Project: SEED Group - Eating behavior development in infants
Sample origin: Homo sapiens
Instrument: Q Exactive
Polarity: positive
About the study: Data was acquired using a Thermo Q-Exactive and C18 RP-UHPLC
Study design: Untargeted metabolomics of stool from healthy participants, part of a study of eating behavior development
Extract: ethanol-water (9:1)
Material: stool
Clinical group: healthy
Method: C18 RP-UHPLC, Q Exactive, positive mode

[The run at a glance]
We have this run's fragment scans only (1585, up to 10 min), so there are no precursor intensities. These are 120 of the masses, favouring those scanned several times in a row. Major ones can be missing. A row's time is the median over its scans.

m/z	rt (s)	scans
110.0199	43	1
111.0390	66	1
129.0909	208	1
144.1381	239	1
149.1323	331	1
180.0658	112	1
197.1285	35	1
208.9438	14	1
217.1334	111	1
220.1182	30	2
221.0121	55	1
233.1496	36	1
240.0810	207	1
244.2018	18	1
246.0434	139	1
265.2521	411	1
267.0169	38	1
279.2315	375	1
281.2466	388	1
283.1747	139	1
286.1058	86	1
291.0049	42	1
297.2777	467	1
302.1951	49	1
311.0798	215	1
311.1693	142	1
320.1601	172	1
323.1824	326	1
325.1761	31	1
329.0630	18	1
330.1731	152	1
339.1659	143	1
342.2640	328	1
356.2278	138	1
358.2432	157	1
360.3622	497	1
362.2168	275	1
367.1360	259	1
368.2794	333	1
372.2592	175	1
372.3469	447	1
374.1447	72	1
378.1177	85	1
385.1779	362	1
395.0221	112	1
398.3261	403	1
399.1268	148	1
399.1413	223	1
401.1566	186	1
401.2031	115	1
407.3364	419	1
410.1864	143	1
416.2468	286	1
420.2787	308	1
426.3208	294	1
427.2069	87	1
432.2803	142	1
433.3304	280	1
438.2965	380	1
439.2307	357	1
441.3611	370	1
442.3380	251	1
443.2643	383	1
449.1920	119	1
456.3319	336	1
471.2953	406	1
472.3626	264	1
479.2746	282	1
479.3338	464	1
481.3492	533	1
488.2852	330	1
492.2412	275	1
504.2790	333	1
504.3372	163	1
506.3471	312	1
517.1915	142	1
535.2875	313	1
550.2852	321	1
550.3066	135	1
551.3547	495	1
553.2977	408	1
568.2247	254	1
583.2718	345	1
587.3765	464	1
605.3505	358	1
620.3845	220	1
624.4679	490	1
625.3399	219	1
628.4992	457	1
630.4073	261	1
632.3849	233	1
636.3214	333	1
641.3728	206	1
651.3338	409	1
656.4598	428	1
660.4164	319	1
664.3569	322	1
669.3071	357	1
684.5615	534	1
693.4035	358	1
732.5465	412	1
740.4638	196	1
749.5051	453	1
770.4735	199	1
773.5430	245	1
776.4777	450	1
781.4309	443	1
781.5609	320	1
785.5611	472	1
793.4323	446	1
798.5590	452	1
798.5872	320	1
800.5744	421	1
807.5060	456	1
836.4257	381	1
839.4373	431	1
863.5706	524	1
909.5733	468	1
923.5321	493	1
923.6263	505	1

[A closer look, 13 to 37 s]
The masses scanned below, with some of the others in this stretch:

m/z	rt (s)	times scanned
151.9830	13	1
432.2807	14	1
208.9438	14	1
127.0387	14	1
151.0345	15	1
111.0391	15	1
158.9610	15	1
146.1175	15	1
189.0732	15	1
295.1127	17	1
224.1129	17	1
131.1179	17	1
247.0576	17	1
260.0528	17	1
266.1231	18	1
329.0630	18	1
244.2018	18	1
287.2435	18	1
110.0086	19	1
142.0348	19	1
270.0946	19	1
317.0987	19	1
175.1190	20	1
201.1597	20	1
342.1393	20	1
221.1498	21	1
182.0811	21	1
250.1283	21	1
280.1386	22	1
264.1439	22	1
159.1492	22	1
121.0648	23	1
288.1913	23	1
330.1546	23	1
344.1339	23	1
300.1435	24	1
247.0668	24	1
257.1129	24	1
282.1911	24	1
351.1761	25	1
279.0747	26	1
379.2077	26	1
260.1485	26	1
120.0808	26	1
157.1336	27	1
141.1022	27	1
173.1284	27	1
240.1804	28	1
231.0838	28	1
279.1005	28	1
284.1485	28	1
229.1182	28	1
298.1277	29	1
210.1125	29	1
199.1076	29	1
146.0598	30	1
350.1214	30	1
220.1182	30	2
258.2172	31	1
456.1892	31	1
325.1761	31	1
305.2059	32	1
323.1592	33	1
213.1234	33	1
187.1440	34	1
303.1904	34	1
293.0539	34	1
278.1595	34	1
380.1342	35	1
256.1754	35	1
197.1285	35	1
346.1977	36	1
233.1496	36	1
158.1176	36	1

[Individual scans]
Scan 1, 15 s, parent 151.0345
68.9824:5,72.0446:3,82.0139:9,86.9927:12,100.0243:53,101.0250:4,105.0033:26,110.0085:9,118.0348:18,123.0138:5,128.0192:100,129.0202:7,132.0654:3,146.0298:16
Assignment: Reads as magnesium adduct ion (MgC5H7N2O2+).

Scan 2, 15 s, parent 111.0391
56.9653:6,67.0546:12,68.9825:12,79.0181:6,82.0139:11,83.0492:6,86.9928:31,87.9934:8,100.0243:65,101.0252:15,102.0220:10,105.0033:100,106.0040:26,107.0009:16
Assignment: No confident formula. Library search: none.

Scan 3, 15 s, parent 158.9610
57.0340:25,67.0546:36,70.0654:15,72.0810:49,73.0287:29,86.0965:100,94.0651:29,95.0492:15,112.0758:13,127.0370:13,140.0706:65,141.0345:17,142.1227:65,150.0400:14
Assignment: No confident formula. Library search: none.

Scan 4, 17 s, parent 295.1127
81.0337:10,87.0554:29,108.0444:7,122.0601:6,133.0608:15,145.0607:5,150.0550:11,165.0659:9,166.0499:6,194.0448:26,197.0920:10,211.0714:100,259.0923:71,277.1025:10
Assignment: Fragments: 259.0923 C10H15N2O6+, 211.0714 C9H11N2O4+. C10H19N2O8+; most likely C10H18N2O8 as [M+H]+. No structure assigned. Class: Carboxylic acids and derivatives.
Ranked candidates for C10H18N2O8 [M+H]+: Fructose-asparagine, NC(=O)CC(NCC(=O)C(O)C(O)C(O)CO)C(=O)O 0.31; NC(=O)CC(NCC1(O)OCC(O)C(O)C1O)C(=O)O 0.04; NC(=O)CC(NC(C=O)C(O)C(O)C(O)CO)C(=O)O (in silico) 0.04; something else 0.61

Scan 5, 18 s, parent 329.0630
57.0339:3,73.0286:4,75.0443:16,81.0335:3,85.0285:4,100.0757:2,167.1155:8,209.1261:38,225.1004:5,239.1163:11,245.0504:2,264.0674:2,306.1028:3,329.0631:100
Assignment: Small ions: 85.0285 C4H5O2+, 81.0335 C5H5O+, 75.0443 C3H7O2+, 73.0286 C3H5O2+, 57.0339 C3H5O+. No confident formula. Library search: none.

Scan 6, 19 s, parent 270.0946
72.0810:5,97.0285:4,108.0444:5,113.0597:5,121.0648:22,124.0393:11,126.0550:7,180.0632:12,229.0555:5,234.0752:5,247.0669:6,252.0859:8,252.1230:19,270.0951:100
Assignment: Best ion formula, uncertain: C10H17NNaO6+. Another ion of the same compound would help confirm this.

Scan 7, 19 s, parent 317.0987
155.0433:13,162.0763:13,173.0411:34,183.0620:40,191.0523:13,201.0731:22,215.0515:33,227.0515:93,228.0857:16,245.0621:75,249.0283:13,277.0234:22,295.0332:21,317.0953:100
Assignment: No confident formula. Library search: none.

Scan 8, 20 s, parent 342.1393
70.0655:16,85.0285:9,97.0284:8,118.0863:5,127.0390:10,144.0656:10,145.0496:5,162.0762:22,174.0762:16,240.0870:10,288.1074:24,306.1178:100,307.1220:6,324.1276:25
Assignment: Assigned product ions: 324.1276 C12H22NO9+, 306.1178 C12H20NO8+, 288.1074 C12H18NO7+, 174.0762 C7H12NO4+, 162.0762 C6H12NO4+, 70.0655 C4H8N+. C12H24NO10+; most likely C12H23NO10 as [M+H]+. No structure assigned.

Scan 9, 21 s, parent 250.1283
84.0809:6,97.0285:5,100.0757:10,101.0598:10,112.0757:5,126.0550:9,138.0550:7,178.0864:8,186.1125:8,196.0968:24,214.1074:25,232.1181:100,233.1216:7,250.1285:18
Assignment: Fragments: 232.1181 C10H18NO5+, 214.1074 C10H16NO4+. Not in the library, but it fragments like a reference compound (CC(CO)NC(C=O)C(O)C(O)C(O)CO) offset by +12.0000 = +C. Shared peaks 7, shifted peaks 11. Formula C10H19NO6, [M+H]+. The link is tentative.

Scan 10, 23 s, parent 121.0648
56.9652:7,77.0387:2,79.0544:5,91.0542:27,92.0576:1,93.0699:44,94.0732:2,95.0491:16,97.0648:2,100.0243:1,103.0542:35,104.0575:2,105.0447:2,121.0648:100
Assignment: Peaks explained: 103.0542 C8H7+, 95.0491 C6H7O+, 93.0699 C7H9+, 91.0542 C7H7+. The ion is C8H9O+.

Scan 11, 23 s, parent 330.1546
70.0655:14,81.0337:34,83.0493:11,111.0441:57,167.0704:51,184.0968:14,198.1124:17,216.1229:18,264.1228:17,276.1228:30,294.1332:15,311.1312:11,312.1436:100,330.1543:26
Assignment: Peaks explained: 312.1436 C15H22NO6+, 167.0704 C9H11O3+, 111.0441 C6H7O2+, 81.0337 C5H5O+. The ion is C15H24NO7+.

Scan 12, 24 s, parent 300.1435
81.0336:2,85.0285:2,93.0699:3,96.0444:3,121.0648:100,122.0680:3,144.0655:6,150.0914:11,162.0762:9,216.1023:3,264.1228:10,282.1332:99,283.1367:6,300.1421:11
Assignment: Fragments: 282.1332 C14H20NO5+, 121.0648 C8H9O+. C14H22NO6+; most likely C14H21NO6 as [M+H]+. No structure assigned.
Ranked candidates for C14H21NO6 [M+H]+: Oc1ccc(CCNCC2(O)OCC(O)C(O)C2O)cc1 (in silico) 0.06; OCC1OC(O)(CNCCc2ccc(O)cc2)C(O)C1O (in silico) 0.05; something else 0.89

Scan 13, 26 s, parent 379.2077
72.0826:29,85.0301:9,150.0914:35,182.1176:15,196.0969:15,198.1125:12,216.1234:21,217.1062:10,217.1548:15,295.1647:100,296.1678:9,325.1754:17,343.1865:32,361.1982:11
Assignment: Fragments: 343.1865 C16H27N2O6+, 295.1647 C15H23N2O4+, 150.0914 C9H12NO+. C16H31N2O8+; most likely C16H30N2O8 as [M+H]+. No structure assigned. Class: Carboxylic acids and derivatives.
Ranked candidates for C16H30N2O8 [M+H]+: CC(C)C(NC(=O)C(NCC(=O)C(O)C(O)C(O)CO)C(C)C)C(=O)O (in silico) 0.12; CC(C)C(NC(=O)C(NCC1(O)OC(CO)C(O)C1O)C(C)C)C(=O)O (in silico) 0.04; something else 0.84

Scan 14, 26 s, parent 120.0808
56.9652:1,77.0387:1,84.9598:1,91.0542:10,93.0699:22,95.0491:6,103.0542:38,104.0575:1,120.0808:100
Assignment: Assigned ions: 103.0542 C8H7+, 93.0699 C7H9+, 91.0542 C7H7+. The ion is C8H10N+.

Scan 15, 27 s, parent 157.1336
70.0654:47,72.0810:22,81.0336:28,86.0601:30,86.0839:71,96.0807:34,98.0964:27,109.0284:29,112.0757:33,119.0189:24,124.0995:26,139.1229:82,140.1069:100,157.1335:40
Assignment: The ion is C8H17N2O+.

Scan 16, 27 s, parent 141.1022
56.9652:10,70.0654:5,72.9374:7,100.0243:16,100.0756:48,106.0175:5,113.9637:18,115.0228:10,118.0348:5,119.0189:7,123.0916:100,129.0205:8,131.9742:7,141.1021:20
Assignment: Assigned product ions: 123.0916 C7H11N2+, 100.0756 C5H10NO+. The ion is C7H13N2O+.

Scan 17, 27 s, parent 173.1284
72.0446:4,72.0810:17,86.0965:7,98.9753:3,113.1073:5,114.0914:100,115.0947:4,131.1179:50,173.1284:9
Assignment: Neutral losses: C2H2O (ketene) to 131.1179. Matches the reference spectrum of N-(4-acetamidobutyl)acetamide. Formula C8H16N2O2, ion [M+H]+, structure CC(=O)NCCCCNC(C)=O. (Organic acids and derivatives / Carboxylic acids and derivatives)

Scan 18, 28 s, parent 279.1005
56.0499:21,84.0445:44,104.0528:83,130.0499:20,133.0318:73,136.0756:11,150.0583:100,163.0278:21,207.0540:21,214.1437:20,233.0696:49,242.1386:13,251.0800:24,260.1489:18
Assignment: Assigned product ions: 150.0583 C5H12NO2S+, 133.0318 C5H9O2S+, 104.0528 C4H10NS+, 84.0445 C4H6NO+. C10H18N2O5S, [M+H]+: gamma-Glutamylmethionine or an isomer (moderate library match). CSCCC(N=C(O)CCC(N)C(=O)O)C(=O)O

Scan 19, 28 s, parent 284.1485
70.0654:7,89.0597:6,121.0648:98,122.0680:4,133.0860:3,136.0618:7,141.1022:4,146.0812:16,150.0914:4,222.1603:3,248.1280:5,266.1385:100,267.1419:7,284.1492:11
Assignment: Assigned product ions: 266.1385 C14H20NO4+, 121.0648 C8H9O+. C14H22NO5+; most likely C14H21NO5 as [M+H]+. No structure assigned.

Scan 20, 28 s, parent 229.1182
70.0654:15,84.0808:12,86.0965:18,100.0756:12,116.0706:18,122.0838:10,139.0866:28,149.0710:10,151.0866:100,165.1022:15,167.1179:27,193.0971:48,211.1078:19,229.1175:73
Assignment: Assigned product ions: 193.0971 C10H13N2O2+, 151.0866 C8H11N2O+, 139.0866 C7H11N2O+. C10H17N2O4+; most likely C10H16N2O4 as [M+H]+. No structure assigned.

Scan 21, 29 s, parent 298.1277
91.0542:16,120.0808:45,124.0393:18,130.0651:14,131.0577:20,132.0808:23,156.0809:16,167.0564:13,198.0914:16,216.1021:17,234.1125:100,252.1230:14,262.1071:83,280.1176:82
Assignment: Fragment formulas: 280.1176 C14H18NO5+, 262.1071 C14H16NO4+, 234.1125 C13H16NO3+, 216.1021 C13H14NO2+, 132.0808 C9H10N+, 120.0808 C8H10N+. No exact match. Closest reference: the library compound, O=CC(NC(Cc1ccccc1)C(=O)O)C(O)C(O)C(O)CO ([M+H]+ 328.1391), shifted by -30.0106 (-CH2O). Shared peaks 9, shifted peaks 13. Formula C14H19NO6, [M+H]+. Treat the relationship as a lead only.

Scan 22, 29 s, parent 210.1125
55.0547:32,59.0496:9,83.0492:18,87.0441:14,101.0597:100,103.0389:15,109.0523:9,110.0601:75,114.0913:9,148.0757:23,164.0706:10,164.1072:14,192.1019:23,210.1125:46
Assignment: Assigned ions: 192.1019 C11H14NO2+, 110.0601 C6H8NO+, 101.0597 C5H9O2+, 55.0547 C4H7+. The ion is C11H16NO3+.
Ranked candidates for C11H15NO3 [M+H]+: 5-(4-methyl-2-oxo-1-pyridinyl)pentanoic acid, Cc1ccn(CCCCC(=O)O)c(=O)c1 0.06; 5-(3-methyl-2-oxo-1-pyridinyl)pentanoic acid, Cc1cccn(CCCCC(=O)O)c1=O 0.04; something else 0.90

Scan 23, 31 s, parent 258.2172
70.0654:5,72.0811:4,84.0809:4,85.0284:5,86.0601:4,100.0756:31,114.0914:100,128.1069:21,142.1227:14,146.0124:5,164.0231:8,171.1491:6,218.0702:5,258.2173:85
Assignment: Peaks explained: 142.1227 C8H16NO+, 128.1069 C7H14NO+, 114.0914 C6H12NO+, 100.0756 C5H10NO+. C13H28N3O2+; most likely C13H27N3O2 as [M+H]+. No structure assigned.
Ranked candidates for C13H27N3O2 [M+H]+: N-[4-[3-(propanoylamino)propylamino]butyl]propanamide, CCC(=O)NCCCCNCCCNC(=O)CC 0.26; something else 0.74

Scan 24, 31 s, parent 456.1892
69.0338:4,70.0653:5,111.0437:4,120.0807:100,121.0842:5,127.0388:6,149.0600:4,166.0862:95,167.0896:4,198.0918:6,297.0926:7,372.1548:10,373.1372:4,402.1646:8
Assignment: Small ions: 120.0807 C8H10N+, 70.0653 C4H8N+. Often a marker: 120.0807 (phenylalanine immonium); isomers are possible. Candidate ion formulas, none certain: C20H31N3O7P+, score 0.20. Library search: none.

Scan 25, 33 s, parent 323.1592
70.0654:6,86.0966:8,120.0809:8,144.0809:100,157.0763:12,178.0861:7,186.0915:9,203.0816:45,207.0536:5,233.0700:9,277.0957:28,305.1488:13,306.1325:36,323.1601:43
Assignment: Fragment formulas: 203.0816 C11H11N2O2+, 144.0809 C10H10N+. C16H23N2O5+; most likely C16H22N2O5 as [M+H]+. No structure assigned.

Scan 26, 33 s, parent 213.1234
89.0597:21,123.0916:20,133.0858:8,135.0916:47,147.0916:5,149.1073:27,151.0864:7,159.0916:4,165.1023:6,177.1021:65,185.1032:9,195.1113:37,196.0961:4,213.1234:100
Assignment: Fragments: 177.1021 C10H13N2O+, 135.0916 C8H11N2+. C10H17N2O3+; most likely C10H16N2O3 as [M+H]+. No structure assigned. Class: Diazines.
Ranked candidates for C10H16N2O3 [M+H]+: Cc1cnc(C)c(CC(O)C(O)CO)n1 (in silico) 0.08; 4-(5,6-dimethylpyrazin-2-yl)butane-1,2,3-triol, Cc1ncc(CC(O)C(O)CO)nc1C 0.07; Cc1cnc(CC(O)C(O)CO)c(C)n1 (in silico) 0.04; something else 0.81

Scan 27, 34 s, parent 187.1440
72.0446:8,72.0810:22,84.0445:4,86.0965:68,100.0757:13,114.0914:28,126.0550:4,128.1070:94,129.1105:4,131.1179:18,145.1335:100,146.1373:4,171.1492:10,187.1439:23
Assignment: Neutral losses: C2H2O (ketene) to 145.1335. [M+H]+ of N-(5-acetamidopentyl)acetamide (C9H18N2O2); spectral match. CC(=O)NCCCCCNC(C)=O

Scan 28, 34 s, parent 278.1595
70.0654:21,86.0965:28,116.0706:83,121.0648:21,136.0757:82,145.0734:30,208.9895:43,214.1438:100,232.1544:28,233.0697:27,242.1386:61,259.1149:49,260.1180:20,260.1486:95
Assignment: Assigned ions: 260.1486 C12H22NO5+, 214.1438 C11H20NO3+. C12H24NO6+; most likely C12H23NO6 as [M+H]+. No structure assigned.

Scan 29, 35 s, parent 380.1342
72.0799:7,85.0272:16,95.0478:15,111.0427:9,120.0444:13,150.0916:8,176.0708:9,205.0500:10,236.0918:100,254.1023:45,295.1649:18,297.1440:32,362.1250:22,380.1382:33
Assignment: Precursor loses H2O to 362.1250. Best ion formula, uncertain: C18H22NO8+. Another ion of the same compound would help confirm this.

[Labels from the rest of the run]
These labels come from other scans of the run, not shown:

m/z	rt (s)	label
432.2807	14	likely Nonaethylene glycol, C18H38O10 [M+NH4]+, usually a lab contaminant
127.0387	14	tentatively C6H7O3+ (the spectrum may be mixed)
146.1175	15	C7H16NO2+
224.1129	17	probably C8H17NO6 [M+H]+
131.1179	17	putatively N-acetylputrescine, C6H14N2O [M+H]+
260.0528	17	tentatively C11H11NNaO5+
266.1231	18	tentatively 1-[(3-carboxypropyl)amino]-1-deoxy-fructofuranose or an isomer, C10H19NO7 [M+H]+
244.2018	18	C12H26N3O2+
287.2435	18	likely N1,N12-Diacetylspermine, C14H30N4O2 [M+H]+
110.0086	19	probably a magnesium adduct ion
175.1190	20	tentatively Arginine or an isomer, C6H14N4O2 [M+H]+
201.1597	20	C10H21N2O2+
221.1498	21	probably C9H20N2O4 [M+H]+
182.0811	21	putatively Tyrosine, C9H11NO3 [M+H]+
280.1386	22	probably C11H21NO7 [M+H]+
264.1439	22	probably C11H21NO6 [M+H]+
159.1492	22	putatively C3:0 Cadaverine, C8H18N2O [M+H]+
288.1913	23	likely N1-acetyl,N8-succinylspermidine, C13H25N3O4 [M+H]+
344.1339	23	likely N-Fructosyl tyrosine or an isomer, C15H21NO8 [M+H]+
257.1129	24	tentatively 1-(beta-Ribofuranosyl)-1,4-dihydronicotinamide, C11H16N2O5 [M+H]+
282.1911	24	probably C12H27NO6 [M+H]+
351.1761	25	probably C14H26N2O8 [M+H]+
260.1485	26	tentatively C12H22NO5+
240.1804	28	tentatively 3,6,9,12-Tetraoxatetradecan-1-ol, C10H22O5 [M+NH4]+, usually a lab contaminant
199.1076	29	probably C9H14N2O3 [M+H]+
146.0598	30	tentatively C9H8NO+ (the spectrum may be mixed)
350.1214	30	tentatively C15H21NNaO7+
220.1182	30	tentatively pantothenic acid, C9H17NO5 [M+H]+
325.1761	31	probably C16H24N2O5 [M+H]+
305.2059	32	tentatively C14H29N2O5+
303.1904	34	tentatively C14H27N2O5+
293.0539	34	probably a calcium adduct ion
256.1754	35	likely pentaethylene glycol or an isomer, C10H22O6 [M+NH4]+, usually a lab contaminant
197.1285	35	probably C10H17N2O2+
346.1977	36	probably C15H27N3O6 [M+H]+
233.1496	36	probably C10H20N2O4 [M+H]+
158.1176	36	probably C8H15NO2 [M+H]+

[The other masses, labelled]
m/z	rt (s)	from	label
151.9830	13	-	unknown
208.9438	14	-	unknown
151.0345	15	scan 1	probably a magnesium adduct ion
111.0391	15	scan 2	unknown
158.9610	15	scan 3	unknown
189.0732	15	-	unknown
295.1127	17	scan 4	probably C10H18N2O8 [M+H]+
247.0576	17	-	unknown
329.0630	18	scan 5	unknown
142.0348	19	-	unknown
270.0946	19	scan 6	tentatively C10H17NNaO6+
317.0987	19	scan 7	unknown
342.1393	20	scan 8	probably C12H23NO10 [M+H]+
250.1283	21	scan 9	probably C10H19NO6 [M+H]+
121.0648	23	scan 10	C8H9O+
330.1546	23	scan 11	C15H24NO7+
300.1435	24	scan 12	probably C14H21NO6 [M+H]+
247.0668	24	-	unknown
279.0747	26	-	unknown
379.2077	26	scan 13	probably C16H30N2O8 [M+H]+
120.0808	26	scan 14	C8H10N+
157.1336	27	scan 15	C8H17N2O+
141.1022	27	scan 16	C7H13N2O+
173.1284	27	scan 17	putatively N-(4-acetamidobutyl)acetamide, C8H16N2O2 [M+H]+
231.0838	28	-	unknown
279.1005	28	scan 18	tentatively gamma-Glutamylmethionine or an isomer, C10H18N2O5S [M+H]+
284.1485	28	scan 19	probably C14H21NO5 [M+H]+
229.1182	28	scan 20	probably C10H16N2O4 [M+H]+
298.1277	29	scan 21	probably C14H19NO6 [M+H]+
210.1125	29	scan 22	C11H16NO3+
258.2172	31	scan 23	probably C13H27N3O2 [M+H]+
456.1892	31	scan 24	unknown
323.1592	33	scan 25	probably C16H22N2O5 [M+H]+
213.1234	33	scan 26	probably C10H16N2O3 [M+H]+
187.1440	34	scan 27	putatively N-(5-acetamidopentyl)acetamide, C9H18N2O2 [M+H]+
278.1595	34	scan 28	probably C12H23NO6 [M+H]+
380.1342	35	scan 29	tentatively C18H22NO8+